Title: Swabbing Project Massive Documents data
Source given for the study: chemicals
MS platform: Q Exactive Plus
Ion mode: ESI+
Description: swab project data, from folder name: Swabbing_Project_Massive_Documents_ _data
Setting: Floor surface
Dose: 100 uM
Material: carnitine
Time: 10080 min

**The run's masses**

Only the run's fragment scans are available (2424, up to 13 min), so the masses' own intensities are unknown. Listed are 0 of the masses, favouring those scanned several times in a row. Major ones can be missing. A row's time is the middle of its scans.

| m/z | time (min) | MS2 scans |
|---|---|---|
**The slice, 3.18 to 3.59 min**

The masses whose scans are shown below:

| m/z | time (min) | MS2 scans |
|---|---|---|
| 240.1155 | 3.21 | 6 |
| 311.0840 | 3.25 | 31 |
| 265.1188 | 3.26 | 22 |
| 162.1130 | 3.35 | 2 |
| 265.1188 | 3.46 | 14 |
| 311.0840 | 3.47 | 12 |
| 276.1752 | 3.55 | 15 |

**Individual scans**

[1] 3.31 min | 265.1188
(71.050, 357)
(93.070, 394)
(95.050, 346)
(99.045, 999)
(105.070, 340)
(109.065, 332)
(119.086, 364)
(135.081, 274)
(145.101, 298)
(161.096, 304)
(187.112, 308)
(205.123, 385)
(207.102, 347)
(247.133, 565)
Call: [M+H]+ of C13H16N2O4, probably Phenylacetylglutamine, NC(=O)CCC(NC(=O)Cc1ccccc1)C(=O)O. Class: Carboxylic acids and derivatives. A better scan would help confirm this.
Candidates for C13H16N2O4 [M+H]+, with the chance of each: Phenylacetylglutamine, NC(=O)CCC(NC(=O)Cc1ccccc1)C(=O)O 75%; something else 25%
Annotated peaks: m/z 71.050 C4H7O+; m/z 93.070 C7H9+ (piece *Cc1ccccc1); m/z 95.050 C6H7O+; m/z 99.045 C5H7O2+; m/z 105.070 C8H9+; m/z 109.065 C7H9O+; m/z 119.086 C9H11+; m/z 135.081 C9H11O+; m/z 145.101 C11H13+; m/z 161.096 C11H13O+; m/z 207.102 C12H15O3+ (CH2N2O lost)

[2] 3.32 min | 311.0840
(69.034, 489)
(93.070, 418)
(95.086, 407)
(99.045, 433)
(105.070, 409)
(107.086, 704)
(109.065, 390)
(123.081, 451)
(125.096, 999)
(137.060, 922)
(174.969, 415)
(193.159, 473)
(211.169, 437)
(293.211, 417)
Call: By mass alone: 107.086 C8H11+, 105.070 C8H9+, 95.086 C7H11+, 93.070 C7H9+, 69.034 C4H5O+. Ranked ion formulas (unconfirmed): C19H16ClO2+, score 0.37; C18H16O3P+, score 0.30.

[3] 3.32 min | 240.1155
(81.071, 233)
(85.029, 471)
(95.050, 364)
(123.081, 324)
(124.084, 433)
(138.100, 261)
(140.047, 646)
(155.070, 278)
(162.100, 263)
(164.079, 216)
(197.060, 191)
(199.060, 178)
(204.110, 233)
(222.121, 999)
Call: By mass alone: 95.050 C6H7O+, 81.071 C6H9+.

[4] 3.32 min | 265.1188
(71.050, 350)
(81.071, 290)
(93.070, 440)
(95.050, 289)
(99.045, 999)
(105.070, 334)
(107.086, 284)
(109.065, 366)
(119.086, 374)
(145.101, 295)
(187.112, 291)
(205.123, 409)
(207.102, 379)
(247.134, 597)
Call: [M+H]+ of C13H16N2O4, probably Phenylacetylglutamine, NC(=O)CCC(NC(=O)Cc1ccccc1)C(=O)O. Class: Carboxylic acids and derivatives. A better scan would help confirm this.
Candidates for C13H16N2O4 [M+H]+, with the chance of each: Phenylacetylglutamine, NC(=O)CCC(NC(=O)Cc1ccccc1)C(=O)O 75%; something else 25%
Annotated peaks: m/z 71.050 C4H7O+; m/z 81.071 C6H9+; m/z 93.070 C7H9+ (piece *Cc1ccccc1); m/z 95.050 C6H7O+; m/z 99.045 C5H7O2+; m/z 105.070 C8H9+; m/z 107.086 C8H11+; m/z 109.065 C7H9O+; m/z 119.086 C9H11+; m/z 145.101 C11H13+; m/z 207.102 C12H15O3+ (CH2N2O lost)

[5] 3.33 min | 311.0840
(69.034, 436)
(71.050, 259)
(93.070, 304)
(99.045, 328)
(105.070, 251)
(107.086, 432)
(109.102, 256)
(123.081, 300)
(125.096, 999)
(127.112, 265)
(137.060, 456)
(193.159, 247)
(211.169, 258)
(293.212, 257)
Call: By mass alone: 109.102 C8H13+, 107.086 C8H11+, 105.070 C8H9+, 93.070 C7H9+, 71.050 C4H7O+, 69.034 C4H5O+. Ranked ion formulas (unconfirmed): C19H16ClO2+, score 0.39; C18H16O3P+, score 0.37.

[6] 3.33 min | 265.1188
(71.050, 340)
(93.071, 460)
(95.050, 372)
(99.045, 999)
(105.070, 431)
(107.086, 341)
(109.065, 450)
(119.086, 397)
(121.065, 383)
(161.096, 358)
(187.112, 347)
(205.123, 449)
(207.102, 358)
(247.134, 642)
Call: [M+H]+ of C13H16N2O4, probably Phenylacetylglutamine, NC(=O)CCC(NC(=O)Cc1ccccc1)C(=O)O. Class: Carboxylic acids and derivatives. A better scan would help confirm this.
Candidates for C13H16N2O4 [M+H]+, with the chance of each: Phenylacetylglutamine, NC(=O)CCC(NC(=O)Cc1ccccc1)C(=O)O 75%; something else 25%
Annotated peaks: m/z 71.050 C4H7O+; m/z 93.071 C7H9+ (piece *Cc1ccccc1); m/z 95.050 C6H7O+; m/z 99.045 C5H7O2+; m/z 105.070 C8H9+; m/z 107.086 C8H11+; m/z 109.065 C7H9O+; m/z 119.086 C9H11+; m/z 121.065 C8H9O+ (piece *C(=O)Cc1ccccc1); m/z 161.096 C11H13O+; m/z 207.102 C12H15O3+ (CH2N2O lost)

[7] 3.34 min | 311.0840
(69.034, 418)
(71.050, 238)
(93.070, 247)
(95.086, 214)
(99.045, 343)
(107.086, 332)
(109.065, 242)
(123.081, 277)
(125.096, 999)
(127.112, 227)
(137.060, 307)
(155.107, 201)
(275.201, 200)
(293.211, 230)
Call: By mass alone: 107.086 C8H11+, 99.045 C5H7O2+, 95.086 C7H11+, 93.070 C7H9+, 71.050 C4H7O+, 69.034 C4H5O+. Ranked ion formulas (unconfirmed): C18H16O3P+, score 0.42; C19H16ClO2+, score 0.41.

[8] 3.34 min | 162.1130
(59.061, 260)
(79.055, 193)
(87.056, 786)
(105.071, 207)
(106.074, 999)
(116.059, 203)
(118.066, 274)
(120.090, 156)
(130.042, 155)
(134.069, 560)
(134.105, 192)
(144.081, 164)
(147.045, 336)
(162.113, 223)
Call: The ion is C7H16NO3+. Much of the strong signal is not assigned to this ion.

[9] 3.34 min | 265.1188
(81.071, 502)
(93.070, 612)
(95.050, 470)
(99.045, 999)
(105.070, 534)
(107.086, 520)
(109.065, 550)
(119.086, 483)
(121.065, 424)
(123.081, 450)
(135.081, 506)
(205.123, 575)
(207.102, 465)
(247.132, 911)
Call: [M+H]+ of C13H16N2O4, probably Phenylacetylglutamine, NC(=O)CCC(NC(=O)Cc1ccccc1)C(=O)O. Class: Carboxylic acids and derivatives. A better scan would help confirm this.
Candidates for C13H16N2O4 [M+H]+, with the chance of each: Phenylacetylglutamine, NC(=O)CCC(NC(=O)Cc1ccccc1)C(=O)O 75%; something else 25%
Annotated peaks: m/z 81.071 C6H9+; m/z 93.070 C7H9+ (piece *Cc1ccccc1); m/z 95.050 C6H7O+; m/z 99.045 C5H7O2+; m/z 105.070 C8H9+; m/z 107.086 C8H11+; m/z 109.065 C7H9O+; m/z 119.086 C9H11+; m/z 121.065 C8H9O+ (piece *C(=O)Cc1ccccc1); m/z 123.081 C8H11O+; m/z 135.081 C9H11O+; m/z 207.102 C12H15O3+ (CH2N2O lost)

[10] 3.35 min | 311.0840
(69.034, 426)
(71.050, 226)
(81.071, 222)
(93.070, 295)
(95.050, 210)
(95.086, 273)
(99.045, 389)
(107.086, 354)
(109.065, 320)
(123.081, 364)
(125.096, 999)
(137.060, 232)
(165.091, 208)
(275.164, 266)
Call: By mass alone: 107.086 C8H11+, 99.045 C5H7O2+, 95.086 C7H11+, 95.050 C6H7O+, 93.070 C7H9+, 81.071 C6H9+, 71.050 C4H7O+, 69.034 C4H5O+. Ranked ion formulas (unconfirmed): C19H16ClO2+, score 0.45; C18H16O3P+, score 0.41.

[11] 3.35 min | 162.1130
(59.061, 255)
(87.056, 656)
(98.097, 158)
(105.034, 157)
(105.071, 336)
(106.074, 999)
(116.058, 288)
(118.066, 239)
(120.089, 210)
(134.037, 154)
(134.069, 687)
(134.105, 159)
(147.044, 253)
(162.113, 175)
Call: The ion is C7H16NO3+. Much of the strong signal is not assigned to this ion.

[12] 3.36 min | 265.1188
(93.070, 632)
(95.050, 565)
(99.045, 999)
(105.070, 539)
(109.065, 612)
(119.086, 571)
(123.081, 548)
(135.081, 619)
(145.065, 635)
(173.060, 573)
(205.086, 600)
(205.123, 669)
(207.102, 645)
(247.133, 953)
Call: [M+H]+ of C13H16N2O4, probably Phenylacetylglutamine, NC(=O)CCC(NC(=O)Cc1ccccc1)C(=O)O. Class: Carboxylic acids and derivatives. A better scan would help confirm this.
Candidates for C13H16N2O4 [M+H]+, with the chance of each: Phenylacetylglutamine, NC(=O)CCC(NC(=O)Cc1ccccc1)C(=O)O 75%; something else 25%
Annotated peaks: m/z 93.070 C7H9+ (piece *Cc1ccccc1); m/z 95.050 C6H7O+; m/z 99.045 C5H7O2+; m/z 105.070 C8H9+; m/z 109.065 C7H9O+; m/z 119.086 C9H11+; m/z 123.081 C8H11O+; m/z 135.081 C9H11O+; m/z 145.065 C10H9O+; m/z 173.060 C11H9O2+ (C2H8N2O2 lost); m/z 205.086 C12H13O3+ (CH4N2O lost); m/z 207.102 C12H15O3+ (CH2N2O lost)

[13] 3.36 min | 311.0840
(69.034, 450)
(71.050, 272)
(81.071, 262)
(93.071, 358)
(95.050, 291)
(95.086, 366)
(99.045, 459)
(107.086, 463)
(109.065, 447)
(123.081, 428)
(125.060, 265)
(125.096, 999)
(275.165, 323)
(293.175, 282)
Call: By mass alone: 107.086 C8H11+, 99.045 C5H7O2+, 95.086 C7H11+, 95.050 C6H7O+, 93.071 C7H9+, 81.071 C6H9+, 71.050 C4H7O+, 69.034 C4H5O+. Ranked ion formulas (unconfirmed): C19H16ClO2+, score 0.42; C18H16O3P+, score 0.38.

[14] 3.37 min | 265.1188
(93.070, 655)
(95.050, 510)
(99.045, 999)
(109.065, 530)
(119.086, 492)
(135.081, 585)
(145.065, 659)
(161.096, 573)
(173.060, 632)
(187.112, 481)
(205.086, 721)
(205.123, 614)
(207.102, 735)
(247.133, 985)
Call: Ion formula probably C13H17N2O4+.
Annotated peaks: m/z 93.070 C7H9+; m/z 95.050 C6H7O+; m/z 99.045 C5H7O2+; m/z 109.065 C7H9O+; m/z 119.086 C9H11+; m/z 135.081 C9H11O+; m/z 145.065 C10H9O+; m/z 161.096 C11H13O+; m/z 173.060 C11H9O2+ (C2H8N2O2 lost); m/z 205.086 C12H13O3+ (CH4N2O lost); m/z 207.102 C12H15O3+ (CH2N2O lost)

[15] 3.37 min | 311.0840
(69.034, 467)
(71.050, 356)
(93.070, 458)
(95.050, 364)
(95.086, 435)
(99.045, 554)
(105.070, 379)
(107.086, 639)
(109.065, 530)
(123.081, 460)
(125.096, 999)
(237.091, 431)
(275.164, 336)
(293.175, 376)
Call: By mass alone: 107.086 C8H11+, 105.070 C8H9+, 99.045 C5H7O2+, 95.086 C7H11+, 95.050 C6H7O+, 93.070 C7H9+, 71.050 C4H7O+, 69.034 C4H5O+. Ranked ion formulas (unconfirmed): C19H16ClO2+, score 0.41; C18H16O3P+, score 0.41.

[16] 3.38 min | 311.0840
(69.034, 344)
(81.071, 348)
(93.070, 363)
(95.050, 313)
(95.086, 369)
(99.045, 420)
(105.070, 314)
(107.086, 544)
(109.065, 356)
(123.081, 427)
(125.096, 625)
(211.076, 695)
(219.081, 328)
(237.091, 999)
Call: By mass alone: 107.086 C8H11+, 105.070 C8H9+, 99.045 C5H7O2+, 95.086 C7H11+, 93.070 C7H9+, 81.071 C6H9+, 69.034 C4H5O+. Ranked ion formulas (unconfirmed): C18H16O3P+, score 0.45; C19H16ClO2+, score 0.41.

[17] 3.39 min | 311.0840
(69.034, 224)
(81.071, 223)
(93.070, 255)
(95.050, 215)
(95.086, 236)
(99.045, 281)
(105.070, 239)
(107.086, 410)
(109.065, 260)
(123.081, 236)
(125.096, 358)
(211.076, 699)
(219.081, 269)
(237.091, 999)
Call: By mass alone: 107.086 C8H11+, 105.070 C8H9+, 99.045 C5H7O2+, 95.086 C7H11+, 95.050 C6H7O+, 93.070 C7H9+, 81.071 C6H9+, 69.034 C4H5O+. Ranked ion formulas (unconfirmed): C18H16O3P+, score 0.46; C19H16ClO2+, score 0.41.

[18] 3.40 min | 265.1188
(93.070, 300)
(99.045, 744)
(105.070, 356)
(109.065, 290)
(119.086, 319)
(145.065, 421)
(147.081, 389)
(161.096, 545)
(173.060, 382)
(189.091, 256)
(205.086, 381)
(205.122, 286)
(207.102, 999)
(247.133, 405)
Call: [M+H]+ of C13H16N2O4, probably Phenylacetylglutamine, NC(=O)CCC(NC(=O)Cc1ccccc1)C(=O)O. A better scan would help confirm this.
Candidates for C13H16N2O4 [M+H]+, with the chance of each: Phenylacetylglutamine, NC(=O)CCC(NC(=O)Cc1ccccc1)C(=O)O 75%; something else 25%
Annotated peaks: m/z 93.070 C7H9+ (piece *Cc1ccccc1); m/z 99.045 C5H7O2+; m/z 105.070 C8H9+; m/z 109.065 C7H9O+; m/z 119.086 C9H11+; m/z 145.065 C10H9O+; m/z 147.081 C10H11O+; m/z 161.096 C11H13O+; m/z 173.060 C11H9O2+ (C2H8N2O2 lost); m/z 189.091 C12H13O2+ (CH4N2O2 lost); m/z 205.086 C12H13O3+ (CH4N2O lost); m/z 207.102 C12H15O3+ (CH2N2O lost)

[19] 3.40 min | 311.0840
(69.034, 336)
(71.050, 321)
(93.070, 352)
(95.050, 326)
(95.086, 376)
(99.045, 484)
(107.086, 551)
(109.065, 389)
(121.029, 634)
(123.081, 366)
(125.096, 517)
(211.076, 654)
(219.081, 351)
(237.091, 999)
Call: Ranked ion formulas (unconfirmed): C18H16O3P+, score 0.54; C19H16ClO2+, score 0.43. Top candidate: [M+H]+ of C18H15O3P. If C18H16O3P+: peaks explained: 107.086 C8H11+, 93.070 C7H9+.

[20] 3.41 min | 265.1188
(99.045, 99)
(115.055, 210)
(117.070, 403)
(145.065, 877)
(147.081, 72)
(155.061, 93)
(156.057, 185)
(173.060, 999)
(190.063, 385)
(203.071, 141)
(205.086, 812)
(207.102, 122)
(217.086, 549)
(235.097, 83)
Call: Ion C13H17N2O4+, likely [M+H]+ of C13H16N2O4; structure open.
Annotated peaks: m/z 99.045 C5H7O2+; m/z 115.055 C9H7+; m/z 117.070 C9H9+; m/z 145.065 C10H9O+; m/z 147.081 C10H11O+; m/z 155.061 C10H7N2+; m/z 156.057 C11H8O+•; m/z 173.060 C11H9O2+ (C2H8N2O2 lost); m/z 190.063 C11H10O3+•; m/z 203.071 C12H11O3+ (CH6N2O lost); m/z 205.086 C12H13O3+ (CH4N2O lost); m/z 207.102 C12H15O3+ (CH2N2O lost)

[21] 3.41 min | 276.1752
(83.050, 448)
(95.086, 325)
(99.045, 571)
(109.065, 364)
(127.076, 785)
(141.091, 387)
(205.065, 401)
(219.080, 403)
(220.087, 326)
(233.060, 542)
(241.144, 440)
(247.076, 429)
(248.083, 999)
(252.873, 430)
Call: By mass alone: 99.045 C5H7O2+, 95.086 C7H11+, 83.050 C5H7O+.

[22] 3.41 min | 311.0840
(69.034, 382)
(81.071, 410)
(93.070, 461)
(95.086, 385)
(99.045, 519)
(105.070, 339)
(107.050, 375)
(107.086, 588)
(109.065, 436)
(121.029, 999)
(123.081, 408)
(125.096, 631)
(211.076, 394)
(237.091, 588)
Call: Ranked ion formulas (unconfirmed): C18H16O3P+, score 0.52; C19H16ClO2+, score 0.13. Top candidate: [M+H]+ of C18H15O3P. If C18H16O3P+: assigned ions: 107.086 C8H11+, 105.070 C8H9+, 93.070 C7H9+, 81.071 C6H9+.

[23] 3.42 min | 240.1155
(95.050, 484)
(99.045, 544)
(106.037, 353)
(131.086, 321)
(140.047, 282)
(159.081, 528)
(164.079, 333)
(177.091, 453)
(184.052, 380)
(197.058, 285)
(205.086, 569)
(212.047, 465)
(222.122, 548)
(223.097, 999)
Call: Precursor loses C4H8 to 184.052. By mass alone: 131.086 C10H11+, 95.050 C6H7O+.

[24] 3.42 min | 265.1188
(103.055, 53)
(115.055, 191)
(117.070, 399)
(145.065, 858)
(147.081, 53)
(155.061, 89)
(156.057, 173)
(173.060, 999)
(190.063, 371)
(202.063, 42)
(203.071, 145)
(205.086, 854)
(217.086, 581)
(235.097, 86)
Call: Ion C13H17N2O4+, likely [M+H]+ of C13H16N2O4; structure open.
Annotated peaks: m/z 103.055 C8H7+; m/z 115.055 C9H7+; m/z 117.070 C9H9+; m/z 145.065 C10H9O+; m/z 147.081 C10H11O+; m/z 155.061 C10H7N2+; m/z 156.057 C11H8O+•; m/z 173.060 C11H9O2+ (C2H8N2O2 lost); m/z 190.063 C11H10O3+•; m/z 203.071 C12H11O3+ (CH6N2O lost); m/z 205.086 C12H13O3+ (CH4N2O lost)

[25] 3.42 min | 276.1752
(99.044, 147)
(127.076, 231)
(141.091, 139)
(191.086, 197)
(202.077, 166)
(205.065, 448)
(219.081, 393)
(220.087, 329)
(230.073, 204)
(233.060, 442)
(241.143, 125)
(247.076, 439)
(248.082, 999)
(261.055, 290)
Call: No annotation.

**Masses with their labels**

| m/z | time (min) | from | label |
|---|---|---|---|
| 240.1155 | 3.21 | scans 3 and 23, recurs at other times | not assigned (perhaps background, or a peak's tail) |
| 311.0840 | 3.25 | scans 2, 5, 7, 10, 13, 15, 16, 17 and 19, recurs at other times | not assigned (perhaps background, or a peak's tail) |
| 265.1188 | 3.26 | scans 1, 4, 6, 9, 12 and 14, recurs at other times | likely Phenylacetylglutamine, C13H16N2O4 [M+H]+ (perhaps background, or a peak's tail) |
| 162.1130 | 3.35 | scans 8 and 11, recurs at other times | probably C7H16NO3+ (the spectrum may be mixed) (perhaps background, or a peak's tail) |
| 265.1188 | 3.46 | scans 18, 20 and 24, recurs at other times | likely Phenylacetylglutamine, C13H16N2O4 [M+H]+ (perhaps background, or a peak's tail) |
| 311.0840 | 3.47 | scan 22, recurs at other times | not assigned (perhaps background, or a peak's tail) |
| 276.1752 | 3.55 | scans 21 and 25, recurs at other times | not assigned (perhaps background, or a peak's tail) |